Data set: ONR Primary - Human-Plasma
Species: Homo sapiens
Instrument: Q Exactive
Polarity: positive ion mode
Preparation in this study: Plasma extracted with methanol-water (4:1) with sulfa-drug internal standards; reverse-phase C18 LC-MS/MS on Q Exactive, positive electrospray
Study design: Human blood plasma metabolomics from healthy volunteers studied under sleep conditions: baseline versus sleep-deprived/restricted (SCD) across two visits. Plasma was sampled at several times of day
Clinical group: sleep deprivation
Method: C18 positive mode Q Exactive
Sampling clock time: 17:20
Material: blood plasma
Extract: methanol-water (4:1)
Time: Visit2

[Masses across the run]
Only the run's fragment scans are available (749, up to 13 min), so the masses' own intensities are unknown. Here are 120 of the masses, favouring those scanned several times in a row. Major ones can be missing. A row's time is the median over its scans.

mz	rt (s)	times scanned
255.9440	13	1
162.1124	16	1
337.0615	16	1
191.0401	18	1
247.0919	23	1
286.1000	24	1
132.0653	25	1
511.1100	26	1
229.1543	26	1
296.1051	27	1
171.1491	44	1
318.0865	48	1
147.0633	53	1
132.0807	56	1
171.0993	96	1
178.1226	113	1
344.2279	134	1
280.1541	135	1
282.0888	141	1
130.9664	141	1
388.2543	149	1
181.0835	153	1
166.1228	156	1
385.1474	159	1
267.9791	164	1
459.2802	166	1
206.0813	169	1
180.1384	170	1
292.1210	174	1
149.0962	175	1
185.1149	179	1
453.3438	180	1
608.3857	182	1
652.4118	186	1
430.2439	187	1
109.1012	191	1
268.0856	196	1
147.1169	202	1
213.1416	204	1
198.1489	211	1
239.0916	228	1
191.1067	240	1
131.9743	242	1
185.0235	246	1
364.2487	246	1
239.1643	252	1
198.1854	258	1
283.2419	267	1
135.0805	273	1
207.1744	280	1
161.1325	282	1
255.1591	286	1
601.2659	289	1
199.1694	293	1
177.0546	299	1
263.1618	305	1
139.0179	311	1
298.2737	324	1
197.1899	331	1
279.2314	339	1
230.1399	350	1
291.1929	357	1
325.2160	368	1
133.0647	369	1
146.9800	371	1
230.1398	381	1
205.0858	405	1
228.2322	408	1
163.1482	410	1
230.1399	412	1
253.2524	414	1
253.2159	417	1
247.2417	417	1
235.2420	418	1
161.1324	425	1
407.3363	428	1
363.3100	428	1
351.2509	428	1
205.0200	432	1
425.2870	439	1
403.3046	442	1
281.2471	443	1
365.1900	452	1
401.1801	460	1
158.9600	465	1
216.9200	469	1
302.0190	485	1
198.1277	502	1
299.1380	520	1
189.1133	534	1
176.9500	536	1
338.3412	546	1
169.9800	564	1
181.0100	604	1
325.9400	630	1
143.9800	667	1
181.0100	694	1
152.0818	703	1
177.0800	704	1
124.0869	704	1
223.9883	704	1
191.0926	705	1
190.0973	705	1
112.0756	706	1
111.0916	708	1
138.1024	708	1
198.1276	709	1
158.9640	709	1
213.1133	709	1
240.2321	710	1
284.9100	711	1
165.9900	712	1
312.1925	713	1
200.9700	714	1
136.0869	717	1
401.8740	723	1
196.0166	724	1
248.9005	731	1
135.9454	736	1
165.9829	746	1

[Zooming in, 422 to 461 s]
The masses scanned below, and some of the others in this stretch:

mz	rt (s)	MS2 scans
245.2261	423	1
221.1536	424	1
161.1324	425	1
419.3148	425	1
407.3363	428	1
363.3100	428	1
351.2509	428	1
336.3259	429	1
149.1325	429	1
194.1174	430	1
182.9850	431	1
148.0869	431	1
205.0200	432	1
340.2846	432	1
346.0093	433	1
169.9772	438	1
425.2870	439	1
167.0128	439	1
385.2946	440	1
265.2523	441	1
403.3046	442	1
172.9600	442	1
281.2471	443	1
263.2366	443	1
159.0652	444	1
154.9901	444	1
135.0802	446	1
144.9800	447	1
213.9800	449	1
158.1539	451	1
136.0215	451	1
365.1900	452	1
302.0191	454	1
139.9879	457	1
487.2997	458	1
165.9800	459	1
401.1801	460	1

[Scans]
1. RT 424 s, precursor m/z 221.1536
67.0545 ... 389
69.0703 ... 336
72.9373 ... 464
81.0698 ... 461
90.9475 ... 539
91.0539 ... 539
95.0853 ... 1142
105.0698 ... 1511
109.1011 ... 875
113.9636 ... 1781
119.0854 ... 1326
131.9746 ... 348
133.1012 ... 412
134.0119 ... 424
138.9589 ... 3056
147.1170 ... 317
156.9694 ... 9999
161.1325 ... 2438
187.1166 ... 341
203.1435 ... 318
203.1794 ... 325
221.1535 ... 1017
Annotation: Ion formula probably C14H21O2+. May be an in-source fragment. Some main peaks are unassigned, so the spectrum may be mixed.

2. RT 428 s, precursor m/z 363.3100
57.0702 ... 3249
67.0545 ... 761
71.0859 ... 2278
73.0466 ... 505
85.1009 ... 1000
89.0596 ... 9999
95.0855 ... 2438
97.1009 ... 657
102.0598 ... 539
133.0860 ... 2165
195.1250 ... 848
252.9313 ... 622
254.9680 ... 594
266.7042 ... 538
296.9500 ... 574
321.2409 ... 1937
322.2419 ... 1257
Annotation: Likely 3,6,9,12-Tetraoxatetracosan-1-ol, CCCCCCCCCCCCOCCOCCOCCOCCO or a close isomer (C20H42O5, [M+H]+). Confidence 0.86. Likely class: Organooxygen compounds.
Peak assignments:
57.0702: C4H9+
67.0545: C5H7+
71.0859: C5H11+
85.1009: C6H13+
95.0855: C7H11+
97.1009: C7H13+

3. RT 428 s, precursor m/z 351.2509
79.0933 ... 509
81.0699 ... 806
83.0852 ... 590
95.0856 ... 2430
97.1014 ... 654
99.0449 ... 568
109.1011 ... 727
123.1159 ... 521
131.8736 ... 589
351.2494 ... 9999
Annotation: Low-mass fragments fit 109.1011 C8H13+, 97.1014 C7H13+, 95.0856 C7H11+, 83.0852 C6H11+, 81.0699 C6H9+. Tentative formulas, best first: C19H36NaO4+, score 0.08. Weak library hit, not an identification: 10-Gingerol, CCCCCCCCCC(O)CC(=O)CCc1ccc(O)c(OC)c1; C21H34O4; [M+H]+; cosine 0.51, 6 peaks.

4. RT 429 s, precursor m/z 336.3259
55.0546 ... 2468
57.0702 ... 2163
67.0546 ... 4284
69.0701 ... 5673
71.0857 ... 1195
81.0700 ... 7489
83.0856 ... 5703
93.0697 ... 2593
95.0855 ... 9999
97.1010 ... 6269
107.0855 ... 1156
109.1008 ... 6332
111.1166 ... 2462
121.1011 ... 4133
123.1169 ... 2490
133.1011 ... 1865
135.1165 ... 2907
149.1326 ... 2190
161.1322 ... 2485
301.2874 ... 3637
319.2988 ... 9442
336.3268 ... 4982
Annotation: Tentatively the lipid FA 22:2 amide (C22H41NO, [M+H]+). Confidence 0.91.
Peak assignments:
55.0546: C4H7+
57.0702: C4H9+
67.0546: C5H7+
69.0701: C5H9+
71.0857: C5H11+
81.0700: C6H9+
83.0856: C6H11+
93.0697: C7H9+
95.0855: C7H11+
97.1010: C7H13+
107.0855: C8H11+
109.1008: C8H13+
111.1166: C8H15+
121.1011: C9H13+
123.1169: C9H15+
133.1011: C10H13+
135.1165: C10H15+
149.1326: C11H17+
161.1322: C12H17+
301.2874: C22H37+
319.2988: C22H39O+
336.3268: precursor

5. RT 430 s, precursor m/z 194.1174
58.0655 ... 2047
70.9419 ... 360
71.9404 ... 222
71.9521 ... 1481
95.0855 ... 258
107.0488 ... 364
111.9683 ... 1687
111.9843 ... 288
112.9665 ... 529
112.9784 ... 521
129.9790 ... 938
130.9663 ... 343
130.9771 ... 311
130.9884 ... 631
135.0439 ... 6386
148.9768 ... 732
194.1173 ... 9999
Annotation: Tentatively (4-carboxyphenyl)methyl-trimethylazanium, C[N+](C)(C)Cc1ccc(C(=O)O)cc1 (C11H16NO2, [M]+). Confidence 0.53.
Peak assignments:
58.0655: C3H8N+
95.0855: C7H11+
107.0488: C7H7O+
135.0439: C8H7O2+
194.1173: precursor
Structure candidates for C11H16NO2 [M]+, most likely first:
0.53 (4-carboxyphenyl)methyl-trimethylazanium, C[N+](C)(C)Cc1ccc(C(=O)O)cc1
0.47 something else

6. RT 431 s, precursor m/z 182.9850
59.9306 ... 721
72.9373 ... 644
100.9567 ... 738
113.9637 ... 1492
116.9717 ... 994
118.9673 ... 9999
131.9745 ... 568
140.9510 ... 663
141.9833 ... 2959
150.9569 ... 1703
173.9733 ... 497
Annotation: Likely inorganic or metal-containing ion. Confidence 0.80.

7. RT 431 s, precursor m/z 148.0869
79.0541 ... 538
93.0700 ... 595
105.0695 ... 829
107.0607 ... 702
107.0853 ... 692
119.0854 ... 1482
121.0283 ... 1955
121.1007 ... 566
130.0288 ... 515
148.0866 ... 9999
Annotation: Ion formula probably C8H10N3+.

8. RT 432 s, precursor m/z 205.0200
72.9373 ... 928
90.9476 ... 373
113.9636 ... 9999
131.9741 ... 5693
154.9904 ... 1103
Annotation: Likely inorganic or metal-containing ion. Confidence 0.80.

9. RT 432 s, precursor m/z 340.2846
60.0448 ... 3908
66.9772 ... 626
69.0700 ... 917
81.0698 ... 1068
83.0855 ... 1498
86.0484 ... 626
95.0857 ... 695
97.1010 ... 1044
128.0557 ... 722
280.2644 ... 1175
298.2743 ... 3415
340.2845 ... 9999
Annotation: Composition C20H38NO3+; not identified further. Confidence 1.00.
Peak assignments:
60.0448: C2H6NO+
69.0700: C5H9+
81.0698: C6H9+
83.0855: C6H11+
95.0857: C7H11+
97.1010: C7H13+
280.2644: C18H34NO+
298.2743: C18H36NO2+
340.2845: precursor

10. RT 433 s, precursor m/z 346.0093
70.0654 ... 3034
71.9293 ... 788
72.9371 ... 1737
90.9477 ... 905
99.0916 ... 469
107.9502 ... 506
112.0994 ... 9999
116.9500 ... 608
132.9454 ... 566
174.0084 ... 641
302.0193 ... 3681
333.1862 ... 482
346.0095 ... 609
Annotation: Mass differences fit CO2 to 302.0193. Low-mass fragments fit 70.0654 C4H8N+. Possible markers: 70.0654 (proline immonium).

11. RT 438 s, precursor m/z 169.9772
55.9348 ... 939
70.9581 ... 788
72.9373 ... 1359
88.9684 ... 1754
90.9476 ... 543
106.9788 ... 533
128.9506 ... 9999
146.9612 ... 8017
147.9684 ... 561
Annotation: Likely inorganic or metal-containing ion. Confidence 0.80.

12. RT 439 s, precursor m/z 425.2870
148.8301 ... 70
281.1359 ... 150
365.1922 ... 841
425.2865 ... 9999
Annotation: Composition C22H42NaO6+; not identified further. This ion alone may not settle the call.

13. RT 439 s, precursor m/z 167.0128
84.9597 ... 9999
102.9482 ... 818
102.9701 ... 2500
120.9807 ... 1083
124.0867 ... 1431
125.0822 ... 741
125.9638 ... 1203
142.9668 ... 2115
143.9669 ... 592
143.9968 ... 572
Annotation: Likely inorganic or metal-containing ion. Confidence 0.80.

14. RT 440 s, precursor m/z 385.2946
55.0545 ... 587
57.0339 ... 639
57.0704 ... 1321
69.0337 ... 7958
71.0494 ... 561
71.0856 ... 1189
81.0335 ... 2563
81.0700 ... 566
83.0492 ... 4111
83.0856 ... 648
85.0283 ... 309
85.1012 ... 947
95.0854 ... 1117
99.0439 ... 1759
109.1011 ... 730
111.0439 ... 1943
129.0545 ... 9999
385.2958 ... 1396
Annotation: [M+H-H2O]+ of C22H42O6; a weak lead is Span 40, CCCCCCCCCCCCCCCC(=O)OCC(O)C1OCC(O)C1O or something close to it. Confidence 0.64. Likely class: Fatty Acyls.
Peak assignments:
55.0545: C4H7+
57.0339: C3H5O+
57.0704: C4H9+
69.0337: C4H5O+
71.0494: C4H7O+
71.0856: C5H11+
81.0335: C5H5O+
81.0700: C6H9+
83.0492: C5H7O+
83.0856: C6H11+
85.1012: C6H13+
95.0854: C7H11+
99.0439: C5H7O2+
109.1011: C8H13+
111.0439: C6H7O2+
129.0545: C6H9O3+
385.2958: precursor

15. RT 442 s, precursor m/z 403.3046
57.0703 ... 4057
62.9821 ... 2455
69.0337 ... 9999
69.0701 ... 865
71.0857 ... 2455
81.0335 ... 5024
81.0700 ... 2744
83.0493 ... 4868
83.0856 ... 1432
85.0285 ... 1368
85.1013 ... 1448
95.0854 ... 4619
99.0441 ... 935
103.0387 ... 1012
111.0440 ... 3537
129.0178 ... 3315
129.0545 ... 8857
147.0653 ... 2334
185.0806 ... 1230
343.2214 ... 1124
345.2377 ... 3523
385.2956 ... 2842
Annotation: Comes out with scan 14, and together they fit one molecule, C22H42O6, as [M+H-H2O]+ there and [M+H]+ here. [M+H]+ of C22H42O6; a weak lead is Span 40, CCCCCCCCCCCCCCCC(=O)OCC(O)C1OCC(O)C1O or something close to it. Confidence 0.64. Likely class: Fatty Acyls.
Peak assignments:
57.0703: C4H9+
69.0337: C4H5O+
69.0701: C5H9+
71.0857: C5H11+
81.0335: C5H5O+
81.0700: C6H9+
83.0493: C5H7O+
83.0856: C6H11+
85.0285: C4H5O2+
85.1013: C6H13+
95.0854: C7H11+
99.0441: C5H7O2+
103.0387: C4H7O3+
111.0440: C6H7O2+
129.0178: C5H5O4+
129.0545: C6H9O3+
147.0653: C6H11O4+
185.0806: C9H13O4+
385.2956: C22H41O5+

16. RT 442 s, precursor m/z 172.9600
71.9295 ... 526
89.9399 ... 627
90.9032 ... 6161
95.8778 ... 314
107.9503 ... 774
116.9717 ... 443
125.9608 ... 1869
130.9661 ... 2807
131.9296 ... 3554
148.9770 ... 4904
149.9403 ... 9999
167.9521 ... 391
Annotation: Likely inorganic or metal-containing ion. Confidence 0.80.

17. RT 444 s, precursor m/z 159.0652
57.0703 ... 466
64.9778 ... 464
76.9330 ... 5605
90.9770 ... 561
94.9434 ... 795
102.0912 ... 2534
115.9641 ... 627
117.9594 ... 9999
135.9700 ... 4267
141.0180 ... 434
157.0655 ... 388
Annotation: Composition C7H11O4+; not identified further. May be an in-source fragment. Some main peaks are unassigned, so the spectrum may be mixed.

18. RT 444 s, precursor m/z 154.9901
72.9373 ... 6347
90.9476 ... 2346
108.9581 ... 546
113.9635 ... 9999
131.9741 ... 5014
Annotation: Likely inorganic or metal-containing ion. Confidence 0.80.

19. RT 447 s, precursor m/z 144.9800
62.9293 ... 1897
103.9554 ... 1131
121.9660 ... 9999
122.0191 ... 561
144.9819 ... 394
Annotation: Likely inorganic or metal-containing ion. Confidence 0.80.

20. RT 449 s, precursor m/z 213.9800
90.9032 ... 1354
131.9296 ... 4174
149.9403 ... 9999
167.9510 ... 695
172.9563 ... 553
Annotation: Likely inorganic or metal-containing ion. Confidence 0.80.

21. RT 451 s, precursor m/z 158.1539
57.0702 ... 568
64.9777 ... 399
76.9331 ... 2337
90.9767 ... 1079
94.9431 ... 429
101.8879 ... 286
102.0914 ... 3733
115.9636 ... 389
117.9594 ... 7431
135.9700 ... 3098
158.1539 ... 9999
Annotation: Ion C9H20NO+, likely [M+H]+ of C9H19NO; structure open.

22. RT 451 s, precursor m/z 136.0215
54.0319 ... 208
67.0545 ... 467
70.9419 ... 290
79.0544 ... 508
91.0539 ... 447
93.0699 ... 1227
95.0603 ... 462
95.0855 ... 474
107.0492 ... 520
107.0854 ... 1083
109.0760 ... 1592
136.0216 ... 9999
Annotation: Likely inorganic or metal-containing ion. A better scan would help confirm this. Confidence 0.78.

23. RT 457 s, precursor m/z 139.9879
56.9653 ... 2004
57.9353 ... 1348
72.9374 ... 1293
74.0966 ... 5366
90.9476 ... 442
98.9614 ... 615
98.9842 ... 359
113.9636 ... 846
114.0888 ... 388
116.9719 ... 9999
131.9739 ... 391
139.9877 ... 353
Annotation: Likely inorganic or metal-containing ion. Confidence 0.80.

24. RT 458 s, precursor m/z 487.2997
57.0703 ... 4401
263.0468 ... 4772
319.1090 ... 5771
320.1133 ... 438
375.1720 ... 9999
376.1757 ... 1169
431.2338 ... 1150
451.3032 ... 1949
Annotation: Tentatively CC(C)(C)c1cc2c(c(C(C)(C)C)c1)OP(=O)(O)Oc1c(cc(C(C)(C)C)cc1C(C)(C)C)C2 (C29H43O4P, [M+H]+). Confidence 0.52.
Peak assignments:
57.0703: C4H9+
263.0468: C13H12O4P+
319.1090: C17H20O4P+
375.1720: C21H28O4P+
431.2338: C25H36O4P+
Structure candidates for C29H43O4P [M+H]+, most likely first:
0.52 CC(C)(C)c1cc2c(c(C(C)(C)C)c1)OP(=O)(O)Oc1c(cc(C(C)(C)C)cc1C(C)(C)C)C2
0.04 CC(C)(C)c1ccc2c(C(C)(C)C)c1Cc1c(C(C)(C)C)ccc(c1C(C)(C)C)OP(=O)(O)O2
0.04 COP1(=O)Oc2c(cc(C(C)(C)C)cc2C(C)(C)C)-c2cc(C(C)(C)C)cc(C(C)(C)C)c2O1
0.04 CC(C)(C)c1cc2c(c(C(C)(C)C)c1)Cc1c(cc(C(C)(C)C)cc1C(C)(C)C)OP(=O)(O)O2
0.36 something else

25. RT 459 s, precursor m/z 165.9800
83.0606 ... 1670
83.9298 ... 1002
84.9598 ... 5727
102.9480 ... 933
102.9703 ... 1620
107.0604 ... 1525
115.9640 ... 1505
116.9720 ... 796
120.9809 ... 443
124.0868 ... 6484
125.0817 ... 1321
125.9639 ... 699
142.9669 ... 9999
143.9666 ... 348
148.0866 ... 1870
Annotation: Likely inorganic or metal-containing ion. A better scan would help confirm this. Confidence 0.78.

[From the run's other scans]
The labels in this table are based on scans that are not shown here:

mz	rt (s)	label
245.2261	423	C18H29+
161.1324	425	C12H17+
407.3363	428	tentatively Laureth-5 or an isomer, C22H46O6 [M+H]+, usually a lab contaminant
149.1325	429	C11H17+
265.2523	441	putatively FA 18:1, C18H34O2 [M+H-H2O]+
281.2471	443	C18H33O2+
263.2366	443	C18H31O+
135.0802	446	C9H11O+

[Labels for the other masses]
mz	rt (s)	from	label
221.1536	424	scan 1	tentatively C14H21O2+ (the spectrum may be mixed)
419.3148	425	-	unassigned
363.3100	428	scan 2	likely 3,6,9,12-Tetraoxatetracosan-1-ol or an isomer, C20H42O5 [M+H]+, usually a lab contaminant
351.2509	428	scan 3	unassigned
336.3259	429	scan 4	tentatively FA 22:2 amide, C22H41NO [M+H]+, usually a lab contaminant
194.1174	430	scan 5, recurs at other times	tentatively (4-carboxyphenyl)methyl-trimethylazanium, C11H16NO2 [M]+, usually a lab contaminant (perhaps background, or a peak's tail)
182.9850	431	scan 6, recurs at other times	probably an inorganic or metal-containing ion (perhaps background, or a peak's tail)
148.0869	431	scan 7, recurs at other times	tentatively C8H10N3+ (perhaps background, or a peak's tail)
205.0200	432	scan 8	probably an inorganic or metal-containing ion
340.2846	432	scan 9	C20H38NO3+
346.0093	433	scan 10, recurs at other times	unassigned (perhaps background, or a peak's tail)
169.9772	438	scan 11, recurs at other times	probably an inorganic or metal-containing ion (perhaps background, or a peak's tail)
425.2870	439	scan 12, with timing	probably [M+Na]+ of the molecule that gives 403.3046 (tentatively Span 40 or an isomer), usually a lab contaminant
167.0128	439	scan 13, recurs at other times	probably an inorganic or metal-containing ion (perhaps background, or a peak's tail)
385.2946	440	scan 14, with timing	probably [M+H-H2O]+ of the molecule that gives 403.3046 (tentatively Span 40 or an isomer), usually a lab contaminant
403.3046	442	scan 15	tentatively Span 40 or an isomer, C22H42O6 [M+H]+, usually a lab contaminant
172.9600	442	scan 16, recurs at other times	probably an inorganic or metal-containing ion (perhaps background, or a peak's tail)
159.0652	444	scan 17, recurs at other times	probably C7H11O4+ (the spectrum may be mixed) (perhaps background, or a peak's tail)
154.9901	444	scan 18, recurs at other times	probably an inorganic or metal-containing ion (perhaps background, or a peak's tail)
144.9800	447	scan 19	probably an inorganic or metal-containing ion
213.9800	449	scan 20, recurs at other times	probably an inorganic or metal-containing ion (perhaps background, or a peak's tail)
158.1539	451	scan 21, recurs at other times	probably C9H19NO [M+H]+ (perhaps background, or a peak's tail)
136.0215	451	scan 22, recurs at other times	probably an inorganic or metal-containing ion (perhaps background, or a peak's tail)
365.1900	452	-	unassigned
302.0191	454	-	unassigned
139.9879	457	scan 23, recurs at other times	probably an inorganic or metal-containing ion (perhaps background, or a peak's tail)
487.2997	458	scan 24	tentatively CC(C)(C)c1cc2c(c(C(C)(C)C)c1)OP(=O)(O)Oc1c(cc(C(C)(C)C)cc1C(C)(C)C)C2, C29H43O4P [M+H]+, usually a lab contaminant
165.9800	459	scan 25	probably an inorganic or metal-containing ion
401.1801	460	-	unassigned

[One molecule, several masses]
- At 442 s, 3 masses probably come from one molecule, tentatively Span 40 or an isomer (C22H42O6), usually a lab contaminant: 403.3046 [M+H]+, 425.2870 [M+Na]+ and 385.2946 [M+H-H2O]+.